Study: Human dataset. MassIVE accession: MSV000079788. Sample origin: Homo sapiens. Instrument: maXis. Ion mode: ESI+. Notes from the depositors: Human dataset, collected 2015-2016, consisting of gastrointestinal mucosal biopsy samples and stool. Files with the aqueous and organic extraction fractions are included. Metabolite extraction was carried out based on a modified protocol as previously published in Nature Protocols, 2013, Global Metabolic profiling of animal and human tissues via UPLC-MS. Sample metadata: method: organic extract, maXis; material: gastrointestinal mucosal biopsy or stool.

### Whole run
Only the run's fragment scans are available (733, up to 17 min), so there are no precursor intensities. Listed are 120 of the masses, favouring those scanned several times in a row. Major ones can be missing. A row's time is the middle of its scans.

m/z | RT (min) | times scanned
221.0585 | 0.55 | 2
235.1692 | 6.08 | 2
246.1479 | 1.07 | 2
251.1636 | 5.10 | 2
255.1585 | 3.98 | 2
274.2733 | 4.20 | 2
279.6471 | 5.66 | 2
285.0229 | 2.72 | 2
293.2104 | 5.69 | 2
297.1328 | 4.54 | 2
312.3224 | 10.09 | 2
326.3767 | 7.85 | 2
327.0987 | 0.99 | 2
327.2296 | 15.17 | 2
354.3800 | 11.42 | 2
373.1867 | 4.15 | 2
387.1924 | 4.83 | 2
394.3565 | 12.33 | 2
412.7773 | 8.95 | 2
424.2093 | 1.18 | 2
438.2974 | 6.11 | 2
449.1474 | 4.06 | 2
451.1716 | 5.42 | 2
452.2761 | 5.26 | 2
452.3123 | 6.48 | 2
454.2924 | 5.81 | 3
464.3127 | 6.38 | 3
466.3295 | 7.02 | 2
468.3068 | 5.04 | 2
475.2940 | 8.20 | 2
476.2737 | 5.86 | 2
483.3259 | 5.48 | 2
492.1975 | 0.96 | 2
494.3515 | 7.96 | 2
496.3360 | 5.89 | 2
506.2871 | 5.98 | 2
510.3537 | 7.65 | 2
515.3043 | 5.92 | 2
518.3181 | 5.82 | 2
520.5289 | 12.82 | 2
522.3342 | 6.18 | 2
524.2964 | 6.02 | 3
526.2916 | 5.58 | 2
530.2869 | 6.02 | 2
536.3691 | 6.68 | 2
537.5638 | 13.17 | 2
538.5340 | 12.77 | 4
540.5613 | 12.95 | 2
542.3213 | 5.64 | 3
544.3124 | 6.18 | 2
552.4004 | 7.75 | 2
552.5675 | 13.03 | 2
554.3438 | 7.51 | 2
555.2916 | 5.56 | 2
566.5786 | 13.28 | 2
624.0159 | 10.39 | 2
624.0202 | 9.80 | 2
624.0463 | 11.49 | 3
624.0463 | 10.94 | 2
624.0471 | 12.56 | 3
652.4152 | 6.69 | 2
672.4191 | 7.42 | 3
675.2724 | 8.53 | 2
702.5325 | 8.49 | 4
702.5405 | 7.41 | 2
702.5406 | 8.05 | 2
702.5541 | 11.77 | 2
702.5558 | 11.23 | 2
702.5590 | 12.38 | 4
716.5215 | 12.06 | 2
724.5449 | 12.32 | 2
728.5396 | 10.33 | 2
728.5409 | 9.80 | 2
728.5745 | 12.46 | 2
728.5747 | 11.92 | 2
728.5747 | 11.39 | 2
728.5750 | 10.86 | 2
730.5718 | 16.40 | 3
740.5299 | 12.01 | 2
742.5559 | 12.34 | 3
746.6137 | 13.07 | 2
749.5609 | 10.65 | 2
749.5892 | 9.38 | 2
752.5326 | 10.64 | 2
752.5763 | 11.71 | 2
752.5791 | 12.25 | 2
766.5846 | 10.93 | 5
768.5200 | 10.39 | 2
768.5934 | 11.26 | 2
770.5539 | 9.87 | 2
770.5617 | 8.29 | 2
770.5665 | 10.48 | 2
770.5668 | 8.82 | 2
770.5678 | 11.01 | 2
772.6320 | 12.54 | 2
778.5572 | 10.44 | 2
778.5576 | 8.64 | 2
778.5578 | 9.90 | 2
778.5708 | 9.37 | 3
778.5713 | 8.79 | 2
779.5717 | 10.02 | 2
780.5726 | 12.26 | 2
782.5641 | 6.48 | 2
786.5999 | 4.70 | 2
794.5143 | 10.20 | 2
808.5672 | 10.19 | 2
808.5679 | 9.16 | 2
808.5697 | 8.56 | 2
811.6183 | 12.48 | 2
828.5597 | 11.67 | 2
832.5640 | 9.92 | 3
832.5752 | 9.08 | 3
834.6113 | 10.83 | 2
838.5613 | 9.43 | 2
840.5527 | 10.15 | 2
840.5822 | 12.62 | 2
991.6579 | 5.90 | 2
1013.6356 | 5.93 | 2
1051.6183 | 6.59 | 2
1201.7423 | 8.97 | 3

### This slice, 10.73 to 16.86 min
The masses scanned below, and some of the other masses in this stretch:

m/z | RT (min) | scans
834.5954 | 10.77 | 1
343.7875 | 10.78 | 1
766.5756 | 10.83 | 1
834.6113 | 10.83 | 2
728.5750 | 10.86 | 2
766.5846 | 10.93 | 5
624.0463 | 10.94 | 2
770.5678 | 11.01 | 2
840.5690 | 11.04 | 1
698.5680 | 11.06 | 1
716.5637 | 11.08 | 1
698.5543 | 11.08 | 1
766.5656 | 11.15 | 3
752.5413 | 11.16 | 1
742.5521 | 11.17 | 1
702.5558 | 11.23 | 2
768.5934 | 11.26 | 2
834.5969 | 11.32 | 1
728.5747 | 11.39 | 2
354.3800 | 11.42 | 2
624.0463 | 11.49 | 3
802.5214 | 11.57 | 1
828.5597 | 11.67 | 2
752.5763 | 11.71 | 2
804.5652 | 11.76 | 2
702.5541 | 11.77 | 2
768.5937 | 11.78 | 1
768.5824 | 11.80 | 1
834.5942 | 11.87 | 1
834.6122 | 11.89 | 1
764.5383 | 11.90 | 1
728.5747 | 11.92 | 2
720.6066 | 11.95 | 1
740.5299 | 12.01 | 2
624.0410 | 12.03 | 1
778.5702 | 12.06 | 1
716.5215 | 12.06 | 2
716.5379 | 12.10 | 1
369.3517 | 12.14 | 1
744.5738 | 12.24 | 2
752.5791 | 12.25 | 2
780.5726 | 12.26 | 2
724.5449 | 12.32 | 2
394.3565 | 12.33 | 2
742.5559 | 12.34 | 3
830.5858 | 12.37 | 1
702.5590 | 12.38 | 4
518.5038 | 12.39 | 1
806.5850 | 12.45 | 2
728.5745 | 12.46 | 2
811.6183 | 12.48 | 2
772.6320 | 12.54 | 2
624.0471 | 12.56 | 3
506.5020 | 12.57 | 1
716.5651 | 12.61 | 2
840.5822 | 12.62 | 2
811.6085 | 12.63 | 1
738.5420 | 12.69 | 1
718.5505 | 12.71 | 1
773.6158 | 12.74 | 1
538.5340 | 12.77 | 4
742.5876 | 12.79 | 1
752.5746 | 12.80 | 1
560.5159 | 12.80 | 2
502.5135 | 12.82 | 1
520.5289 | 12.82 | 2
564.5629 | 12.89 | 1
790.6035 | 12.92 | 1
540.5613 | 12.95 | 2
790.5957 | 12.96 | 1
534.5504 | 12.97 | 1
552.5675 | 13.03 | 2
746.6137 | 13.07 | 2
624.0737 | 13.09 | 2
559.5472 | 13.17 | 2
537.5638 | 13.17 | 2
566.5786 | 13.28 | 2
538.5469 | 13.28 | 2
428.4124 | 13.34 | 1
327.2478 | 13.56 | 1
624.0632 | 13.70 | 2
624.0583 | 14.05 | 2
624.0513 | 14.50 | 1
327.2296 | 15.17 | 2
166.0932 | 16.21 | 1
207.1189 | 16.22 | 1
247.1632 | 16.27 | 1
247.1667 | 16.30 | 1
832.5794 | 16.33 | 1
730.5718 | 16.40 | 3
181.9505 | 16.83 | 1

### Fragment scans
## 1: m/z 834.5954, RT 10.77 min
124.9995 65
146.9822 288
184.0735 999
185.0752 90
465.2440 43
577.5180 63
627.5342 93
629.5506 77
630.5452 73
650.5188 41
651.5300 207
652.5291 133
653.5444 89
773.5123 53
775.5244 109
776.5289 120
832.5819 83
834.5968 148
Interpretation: Likely the lipid PC 40:6 (C48H84NO8P, [M+H]+).
Annotated peaks: 124.9995 = C2H6O4P+; 577.5180 = C37H69O4+; 627.5342 = C41H71O4+; 629.5506 = C41H73O4+; 630.5452 = C40H72NO4+; 775.5244 = C45H76O8P+ (C3H9N lost); 834.5968 = precursor

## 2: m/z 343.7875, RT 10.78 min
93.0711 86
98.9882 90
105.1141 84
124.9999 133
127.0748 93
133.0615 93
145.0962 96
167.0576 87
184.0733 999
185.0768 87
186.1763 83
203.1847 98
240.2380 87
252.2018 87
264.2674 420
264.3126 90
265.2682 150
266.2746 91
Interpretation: Low-mass fragments fit 105.1141 C3H13N4+. No formula scored well. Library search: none.

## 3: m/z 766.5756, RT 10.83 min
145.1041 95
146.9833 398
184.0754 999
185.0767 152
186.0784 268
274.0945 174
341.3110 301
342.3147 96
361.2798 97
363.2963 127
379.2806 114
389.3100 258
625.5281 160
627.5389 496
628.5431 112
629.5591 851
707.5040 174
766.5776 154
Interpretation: Ion formula probably C44H81NO7P+.
Annotated peaks: 146.9833 = C4H4O4P+; 379.2806 = C23H39O4+; 625.5281 = C38H74O4P+; 629.5591 = C38H78O4P+; 707.5040 = C41H72O7P+ (C3H9N lost); 766.5776 = precursor

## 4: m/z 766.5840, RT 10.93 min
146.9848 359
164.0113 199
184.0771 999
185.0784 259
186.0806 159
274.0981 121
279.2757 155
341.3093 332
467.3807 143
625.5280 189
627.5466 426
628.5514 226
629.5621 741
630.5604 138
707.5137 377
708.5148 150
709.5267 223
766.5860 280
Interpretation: Losses from the precursor: C3H9N to 707.5137. No formula scored well. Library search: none.

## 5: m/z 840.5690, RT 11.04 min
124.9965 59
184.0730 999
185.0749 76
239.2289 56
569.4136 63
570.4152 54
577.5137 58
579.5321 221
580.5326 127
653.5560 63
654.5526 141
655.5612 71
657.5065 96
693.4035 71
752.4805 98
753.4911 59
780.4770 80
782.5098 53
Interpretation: Likely the lipid PC 38:5;O2 (C46H82NO10P, [M+H]+).
Annotated peaks: 579.5321 = C37H71O4+; 654.5526 = C39H77NO4P+; 752.4805 = C41H71NO9P+ (C5H12O lost)

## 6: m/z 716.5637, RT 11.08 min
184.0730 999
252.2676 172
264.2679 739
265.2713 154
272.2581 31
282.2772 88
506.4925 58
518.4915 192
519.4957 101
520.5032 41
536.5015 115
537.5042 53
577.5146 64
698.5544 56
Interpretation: Losses from the precursor: C6H12O6 to 536.5015. Formula candidates: C47H74NO4+, score 0.18. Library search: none.

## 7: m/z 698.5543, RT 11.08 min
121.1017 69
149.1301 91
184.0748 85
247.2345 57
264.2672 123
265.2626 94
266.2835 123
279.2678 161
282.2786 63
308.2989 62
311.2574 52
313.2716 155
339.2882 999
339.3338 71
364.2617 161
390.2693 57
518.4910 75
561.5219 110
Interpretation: Ion formula probably C40H76NO8+.
Annotated peaks: 121.1017 = C9H13+; 264.2672 = C18H34N+; 266.2835 = C18H36N+; 279.2678 = C19H35O+; 282.2786 = C18H36NO+; 311.2574 = C19H35O3+; 313.2716 = C19H37O3+; 339.2882 = C21H39O3+; 364.2617 = C25H34NO+; 518.4910 = C34H64NO2+; 561.5219 = C37H69O3+

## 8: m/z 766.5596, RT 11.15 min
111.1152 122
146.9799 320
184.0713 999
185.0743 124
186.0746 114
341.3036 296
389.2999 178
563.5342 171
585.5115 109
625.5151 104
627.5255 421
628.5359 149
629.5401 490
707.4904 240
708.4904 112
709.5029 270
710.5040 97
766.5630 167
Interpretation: Losses from the precursor: C3H9N to 707.4904. Low-mass fragments fit 111.1152 C8H15+. No formula scored well. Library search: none.

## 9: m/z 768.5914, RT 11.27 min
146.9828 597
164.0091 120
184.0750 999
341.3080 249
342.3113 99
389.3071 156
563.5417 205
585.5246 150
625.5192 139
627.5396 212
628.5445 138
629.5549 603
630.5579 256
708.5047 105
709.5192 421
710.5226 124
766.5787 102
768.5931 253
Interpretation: Losses from the precursor: C3H9N to 709.5192. No formula scored well. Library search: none.

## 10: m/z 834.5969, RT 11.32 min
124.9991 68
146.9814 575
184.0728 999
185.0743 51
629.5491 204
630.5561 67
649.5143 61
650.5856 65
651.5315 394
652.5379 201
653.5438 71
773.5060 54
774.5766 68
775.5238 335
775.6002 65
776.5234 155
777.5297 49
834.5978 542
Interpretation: Likely formula C48H84NO8P ([M+H]+, ion C48H85NO8P+). This scan alone may not settle the call.
Annotated peaks: 124.9991 = C2H6O4P+; 629.5491 = C41H73O4+; 774.5766 = C46H81NO6P+ (C2H4O2 lost); 775.5238 = C45H76O8P+ (C3H9N lost); 776.5234 = C44H75NO8P+ (C4H10 lost); 834.5978 = precursor

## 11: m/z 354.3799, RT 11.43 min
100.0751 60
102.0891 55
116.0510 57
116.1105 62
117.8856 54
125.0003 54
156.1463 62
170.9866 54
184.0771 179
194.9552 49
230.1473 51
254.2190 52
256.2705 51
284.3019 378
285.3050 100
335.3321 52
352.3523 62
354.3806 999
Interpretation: No formula scored well. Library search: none.

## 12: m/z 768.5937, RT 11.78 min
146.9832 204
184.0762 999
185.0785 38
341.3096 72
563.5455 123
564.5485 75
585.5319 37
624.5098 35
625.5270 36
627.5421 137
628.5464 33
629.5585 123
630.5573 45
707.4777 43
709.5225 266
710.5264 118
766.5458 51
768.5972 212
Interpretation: Tentatively the lipid PC O-36:4 (C44H82NO7P, [M+H]+). This scan alone may not settle the call.
Annotated peaks: 146.9832 = C4H4O4P+; 564.5485 = C40H70N+; 629.5585 = C38H78O4P+; 630.5573 = C37H77NO4P+

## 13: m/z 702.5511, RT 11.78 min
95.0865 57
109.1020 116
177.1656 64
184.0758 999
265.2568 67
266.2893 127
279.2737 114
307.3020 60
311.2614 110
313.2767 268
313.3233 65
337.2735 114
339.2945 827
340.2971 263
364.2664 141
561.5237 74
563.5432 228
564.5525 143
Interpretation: Low-mass fragments fit 109.1020 C8H13+, 95.0865 C7H11+. No formula scored well. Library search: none.

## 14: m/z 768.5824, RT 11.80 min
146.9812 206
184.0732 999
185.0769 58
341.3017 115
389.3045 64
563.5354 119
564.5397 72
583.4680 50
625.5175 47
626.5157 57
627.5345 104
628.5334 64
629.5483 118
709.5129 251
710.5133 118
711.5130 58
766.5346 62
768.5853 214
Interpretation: Ion formula probably C44H83NO7P+.
Annotated peaks: 341.3017 = C21H41O3+; 389.3045 = C25H41O3+; 563.5354 = C37H71O3+; 583.4680 = C31H68O7P+; 627.5345 = C41H71O4+; 629.5483 = C41H73O4+; 709.5129 = C41H74O7P+ (C3H9N lost); 768.5853 = precursor

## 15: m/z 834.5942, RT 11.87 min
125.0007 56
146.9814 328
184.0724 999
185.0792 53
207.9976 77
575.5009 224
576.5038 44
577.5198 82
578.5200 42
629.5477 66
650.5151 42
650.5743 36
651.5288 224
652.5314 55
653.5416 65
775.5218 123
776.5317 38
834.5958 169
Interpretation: Likely formula C48H84NO8P ([M+H]+, ion C48H85NO8P+). Class: Glycerophospholipids. This scan alone may not settle the call.
Annotated peaks: 125.0007 = C2H6O4P+; 185.0792 = C9H13O4+; 575.5009 = C37H67O4+; 577.5198 = C37H69O4+; 629.5477 = C41H73O4+; 775.5218 = C45H76O8P+ (C3H9N lost); 834.5958 = precursor

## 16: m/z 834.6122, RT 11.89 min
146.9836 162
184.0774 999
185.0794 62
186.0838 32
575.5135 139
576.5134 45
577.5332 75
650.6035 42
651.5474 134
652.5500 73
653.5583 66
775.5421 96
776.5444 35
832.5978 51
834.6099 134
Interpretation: Ion formula probably C48H84NO10+. This spectrum alone may not be enough to confirm it.

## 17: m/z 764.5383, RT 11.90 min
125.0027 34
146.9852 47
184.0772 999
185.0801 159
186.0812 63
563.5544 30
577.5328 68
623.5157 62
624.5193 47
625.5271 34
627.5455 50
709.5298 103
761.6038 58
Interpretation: Ion formula probably C40H79NO10P+.

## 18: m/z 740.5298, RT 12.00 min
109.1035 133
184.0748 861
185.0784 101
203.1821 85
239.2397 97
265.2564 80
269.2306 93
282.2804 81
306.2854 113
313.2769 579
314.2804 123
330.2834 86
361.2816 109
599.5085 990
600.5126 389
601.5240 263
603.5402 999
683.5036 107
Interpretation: Losses from the precursor: C2H8NO4P to 599.5085. No formula scored well. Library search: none.

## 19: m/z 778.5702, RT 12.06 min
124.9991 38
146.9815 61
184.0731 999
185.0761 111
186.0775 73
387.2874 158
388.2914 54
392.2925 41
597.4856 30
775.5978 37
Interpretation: Ion formula probably C45H81NO7P+.
Annotated peaks: 387.2874 = C25H39O3+

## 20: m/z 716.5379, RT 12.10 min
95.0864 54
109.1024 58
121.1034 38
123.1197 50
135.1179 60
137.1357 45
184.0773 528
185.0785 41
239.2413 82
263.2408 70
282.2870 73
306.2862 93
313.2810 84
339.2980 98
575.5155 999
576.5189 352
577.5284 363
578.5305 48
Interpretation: Losses from the precursor: C2H8NO4P to 575.5155. Low-mass fragments fit 95.0864 C7H11+. No formula scored well. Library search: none.

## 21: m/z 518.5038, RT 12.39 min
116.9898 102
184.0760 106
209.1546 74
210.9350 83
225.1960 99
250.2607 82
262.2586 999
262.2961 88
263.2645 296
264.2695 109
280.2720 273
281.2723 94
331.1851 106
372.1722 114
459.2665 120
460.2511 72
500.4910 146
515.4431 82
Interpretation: Losses from the precursor: H2O to 500.4910. No formula scored well. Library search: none.

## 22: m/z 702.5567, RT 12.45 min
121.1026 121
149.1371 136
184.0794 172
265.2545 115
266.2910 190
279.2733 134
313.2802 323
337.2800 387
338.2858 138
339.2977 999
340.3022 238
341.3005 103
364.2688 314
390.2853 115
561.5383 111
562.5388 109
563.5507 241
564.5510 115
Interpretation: Losses from the precursor: C2H8NO4P to 561.5383. No formula scored well. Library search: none.

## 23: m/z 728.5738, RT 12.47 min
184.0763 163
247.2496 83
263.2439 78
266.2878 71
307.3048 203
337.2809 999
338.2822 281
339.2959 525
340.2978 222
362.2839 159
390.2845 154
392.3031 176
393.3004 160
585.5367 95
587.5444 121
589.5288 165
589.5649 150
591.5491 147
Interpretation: No formula scored well. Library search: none.

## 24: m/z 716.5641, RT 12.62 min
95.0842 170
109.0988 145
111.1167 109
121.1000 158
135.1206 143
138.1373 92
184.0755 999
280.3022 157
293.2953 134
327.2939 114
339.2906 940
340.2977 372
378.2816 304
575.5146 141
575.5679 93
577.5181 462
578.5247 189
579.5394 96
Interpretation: Low-mass fragments fit 111.1167 C8H15+. No formula scored well. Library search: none.

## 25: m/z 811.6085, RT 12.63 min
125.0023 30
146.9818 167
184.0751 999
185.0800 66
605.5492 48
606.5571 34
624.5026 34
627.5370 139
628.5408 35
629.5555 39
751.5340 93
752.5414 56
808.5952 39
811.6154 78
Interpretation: Tentatively the lipid PC 38:4 (C46H84NO8P, [M+H]+). What was isolated is the M+1 isotope of that ion.

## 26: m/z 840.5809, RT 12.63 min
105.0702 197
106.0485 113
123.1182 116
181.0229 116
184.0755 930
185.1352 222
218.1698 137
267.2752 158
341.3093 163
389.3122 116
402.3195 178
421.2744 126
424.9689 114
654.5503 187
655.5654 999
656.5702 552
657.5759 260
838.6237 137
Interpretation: Low-mass fragments fit 106.0485 C3H8NO3+, 105.0702 C8H9+. No formula scored well. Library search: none.

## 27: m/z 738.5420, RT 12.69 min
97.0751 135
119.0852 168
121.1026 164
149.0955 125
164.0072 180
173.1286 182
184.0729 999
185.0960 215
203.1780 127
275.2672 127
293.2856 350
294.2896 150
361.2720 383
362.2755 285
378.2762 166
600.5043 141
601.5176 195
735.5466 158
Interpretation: Ion formula probably C42H77NO7P+.
Annotated peaks: 119.0852 = C9H11+; 149.0955 = C10H13O+; 185.0960 = C13H13O+; 203.1780 = C15H23+; 361.2720 = C23H37O3+; 601.5176 = C39H69O4+

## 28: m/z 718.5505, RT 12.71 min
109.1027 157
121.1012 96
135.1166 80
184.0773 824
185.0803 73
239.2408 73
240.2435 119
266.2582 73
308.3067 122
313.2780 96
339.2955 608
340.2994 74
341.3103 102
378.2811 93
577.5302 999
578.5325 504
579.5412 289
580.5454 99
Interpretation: Losses from the precursor: C2H8NO4P to 577.5302. Low-mass fragments fit 135.1166 C10H15+, 121.1012 C9H13+. No formula scored well. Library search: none.

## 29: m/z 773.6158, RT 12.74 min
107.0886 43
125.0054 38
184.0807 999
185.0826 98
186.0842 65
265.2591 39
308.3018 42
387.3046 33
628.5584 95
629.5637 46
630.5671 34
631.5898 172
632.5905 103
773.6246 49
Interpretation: Ion formula probably C43H86N2O7P+.

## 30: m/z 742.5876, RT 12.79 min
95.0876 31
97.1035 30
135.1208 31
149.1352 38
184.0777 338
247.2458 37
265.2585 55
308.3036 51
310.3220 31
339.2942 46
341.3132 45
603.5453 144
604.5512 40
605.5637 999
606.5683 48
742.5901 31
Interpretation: Ion formula probably C41H81N3O6P+. This scan alone may not settle the call.
Annotated peaks: 308.3036 = C19H38N3+; 341.3132 = C20H41N2O2+; 742.5901 = precursor

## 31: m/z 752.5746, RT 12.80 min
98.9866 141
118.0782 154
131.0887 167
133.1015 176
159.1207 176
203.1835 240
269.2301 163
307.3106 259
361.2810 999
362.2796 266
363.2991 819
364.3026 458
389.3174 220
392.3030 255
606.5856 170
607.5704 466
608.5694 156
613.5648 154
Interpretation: Low-mass fragments fit 133.1015 C10H13+. No formula scored well. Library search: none.

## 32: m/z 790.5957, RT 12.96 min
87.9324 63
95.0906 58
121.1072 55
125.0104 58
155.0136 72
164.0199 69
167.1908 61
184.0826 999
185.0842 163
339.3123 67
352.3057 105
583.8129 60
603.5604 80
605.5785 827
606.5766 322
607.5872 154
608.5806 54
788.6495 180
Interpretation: Likely the lipid PS O-37:1 (C43H84NO9P, [M+H]+).
Annotated peaks: 164.0199 = C4H6NO6+

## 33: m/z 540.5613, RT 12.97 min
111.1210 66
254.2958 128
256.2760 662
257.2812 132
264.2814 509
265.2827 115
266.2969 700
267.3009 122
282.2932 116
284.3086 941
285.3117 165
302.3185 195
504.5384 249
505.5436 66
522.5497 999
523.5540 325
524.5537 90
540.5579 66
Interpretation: Losses from the precursor: H2O to 522.5497, 2 H2O to 504.5384. No formula scored well. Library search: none.

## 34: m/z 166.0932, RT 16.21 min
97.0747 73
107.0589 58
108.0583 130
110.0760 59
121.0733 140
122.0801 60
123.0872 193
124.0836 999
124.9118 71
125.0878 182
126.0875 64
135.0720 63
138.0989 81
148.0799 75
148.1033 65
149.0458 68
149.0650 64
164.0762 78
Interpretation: Losses from the precursor: C2H2O to 124.0836, HNCO to 123.0872. Low-mass fragments fit 122.0801 C4H12NO3+. No formula scored well. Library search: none.

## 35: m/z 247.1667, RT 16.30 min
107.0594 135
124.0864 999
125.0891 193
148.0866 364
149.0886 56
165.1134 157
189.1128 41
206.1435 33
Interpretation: Ion formula probably C12H19N6+.
Annotated peaks: 107.0594 = C6H7N2+; 124.0864 = C6H10N3+; 148.0866 = C8H10N3+ (C4H9N3 lost); 165.1134 = C8H13N4+ (C4H6N2 lost); 189.1128 = C10H13N4+ (C2H6N2 lost)

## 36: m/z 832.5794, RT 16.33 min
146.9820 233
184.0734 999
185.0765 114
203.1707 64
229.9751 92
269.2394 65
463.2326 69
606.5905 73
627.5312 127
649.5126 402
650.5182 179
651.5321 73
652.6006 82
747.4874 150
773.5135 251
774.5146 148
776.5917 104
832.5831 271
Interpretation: Ion formula probably C46H84NNaO8P+.
Annotated peaks: 146.9820 = C2H5NaO4P+; 747.4874 = C41H73NaO8P+ (C5H11N lost); 832.5831 = precursor

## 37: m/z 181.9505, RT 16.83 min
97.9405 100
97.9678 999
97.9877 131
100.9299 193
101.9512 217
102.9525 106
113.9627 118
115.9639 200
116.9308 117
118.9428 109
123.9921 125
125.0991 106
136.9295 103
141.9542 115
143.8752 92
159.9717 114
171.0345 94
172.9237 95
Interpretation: Reads as inorganic or metal-containing ion. This scan alone may not settle the call.

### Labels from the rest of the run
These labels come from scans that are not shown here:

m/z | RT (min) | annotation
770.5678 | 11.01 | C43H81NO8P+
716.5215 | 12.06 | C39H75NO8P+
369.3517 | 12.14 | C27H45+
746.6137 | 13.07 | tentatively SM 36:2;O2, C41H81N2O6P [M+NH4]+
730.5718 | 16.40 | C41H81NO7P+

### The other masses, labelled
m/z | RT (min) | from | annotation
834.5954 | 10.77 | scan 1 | likely PC 40:6, C48H84NO8P [M+H]+
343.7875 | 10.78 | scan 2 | unknown
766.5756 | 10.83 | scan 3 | tentatively C44H81NO7P+
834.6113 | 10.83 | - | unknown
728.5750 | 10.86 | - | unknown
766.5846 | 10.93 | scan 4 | unknown
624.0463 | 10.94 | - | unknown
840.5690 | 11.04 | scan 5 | likely PC 38:5;O2, C46H82NO10P [M+H]+
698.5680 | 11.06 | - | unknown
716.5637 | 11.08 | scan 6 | unknown
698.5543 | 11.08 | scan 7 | tentatively C40H76NO8+
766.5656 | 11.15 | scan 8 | unknown
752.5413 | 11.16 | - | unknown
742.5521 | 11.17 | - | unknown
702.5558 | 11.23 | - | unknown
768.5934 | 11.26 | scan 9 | unknown
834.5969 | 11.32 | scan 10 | probably C48H84NO8P [M+H]+
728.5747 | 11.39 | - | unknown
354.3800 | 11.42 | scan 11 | unknown
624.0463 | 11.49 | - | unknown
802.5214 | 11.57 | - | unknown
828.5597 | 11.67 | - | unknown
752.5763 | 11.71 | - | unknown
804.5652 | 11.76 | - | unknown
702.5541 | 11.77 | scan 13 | unknown
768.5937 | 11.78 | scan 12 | tentatively PC O-36:4, C44H82NO7P [M+H]+
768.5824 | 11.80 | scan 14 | tentatively C44H83NO7P+
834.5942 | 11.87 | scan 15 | probably C48H84NO8P [M+H]+
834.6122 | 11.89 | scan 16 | tentatively C48H84NO10+
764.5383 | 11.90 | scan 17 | tentatively C40H79NO10P+
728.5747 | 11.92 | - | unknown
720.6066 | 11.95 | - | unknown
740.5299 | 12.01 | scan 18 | unknown
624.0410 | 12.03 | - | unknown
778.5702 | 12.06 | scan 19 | tentatively C45H81NO7P+
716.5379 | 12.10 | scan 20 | unknown
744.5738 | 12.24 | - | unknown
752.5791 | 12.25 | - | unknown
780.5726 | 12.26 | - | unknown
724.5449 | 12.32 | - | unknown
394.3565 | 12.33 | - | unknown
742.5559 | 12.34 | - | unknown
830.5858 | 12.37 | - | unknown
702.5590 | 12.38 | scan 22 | unknown
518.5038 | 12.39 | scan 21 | unknown
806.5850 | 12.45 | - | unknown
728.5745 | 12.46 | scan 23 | unknown
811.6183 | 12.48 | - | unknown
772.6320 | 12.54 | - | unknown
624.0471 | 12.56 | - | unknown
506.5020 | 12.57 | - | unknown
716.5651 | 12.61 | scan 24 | unknown
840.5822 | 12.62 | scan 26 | unknown
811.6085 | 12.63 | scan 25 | perhaps an isotope peak of C46H85NO8P+
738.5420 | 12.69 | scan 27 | tentatively C42H77NO7P+
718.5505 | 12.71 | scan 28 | unknown
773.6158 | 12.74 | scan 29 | tentatively C43H86N2O7P+
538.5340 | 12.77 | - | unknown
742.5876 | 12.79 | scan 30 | tentatively C41H81N3O6P+
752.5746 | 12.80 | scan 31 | unknown
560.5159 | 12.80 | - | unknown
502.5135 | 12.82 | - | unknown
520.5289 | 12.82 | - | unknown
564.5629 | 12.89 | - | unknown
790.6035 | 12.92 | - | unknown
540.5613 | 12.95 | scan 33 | unknown
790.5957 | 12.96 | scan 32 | likely PS O-37:1, C43H84NO9P [M+H]+
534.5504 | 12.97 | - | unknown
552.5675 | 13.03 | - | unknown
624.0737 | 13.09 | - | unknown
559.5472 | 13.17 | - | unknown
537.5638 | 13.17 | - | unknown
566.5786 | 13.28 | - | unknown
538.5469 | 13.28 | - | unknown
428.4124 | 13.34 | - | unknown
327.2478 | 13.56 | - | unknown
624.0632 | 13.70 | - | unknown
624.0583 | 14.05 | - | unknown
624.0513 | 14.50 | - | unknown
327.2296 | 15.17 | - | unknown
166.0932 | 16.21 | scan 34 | unknown
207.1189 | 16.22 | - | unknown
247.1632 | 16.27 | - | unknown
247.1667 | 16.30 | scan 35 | tentatively C12H19N6+
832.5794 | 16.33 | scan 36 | tentatively C46H84NNaO8P+
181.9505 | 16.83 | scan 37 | probably an inorganic or metal-containing ion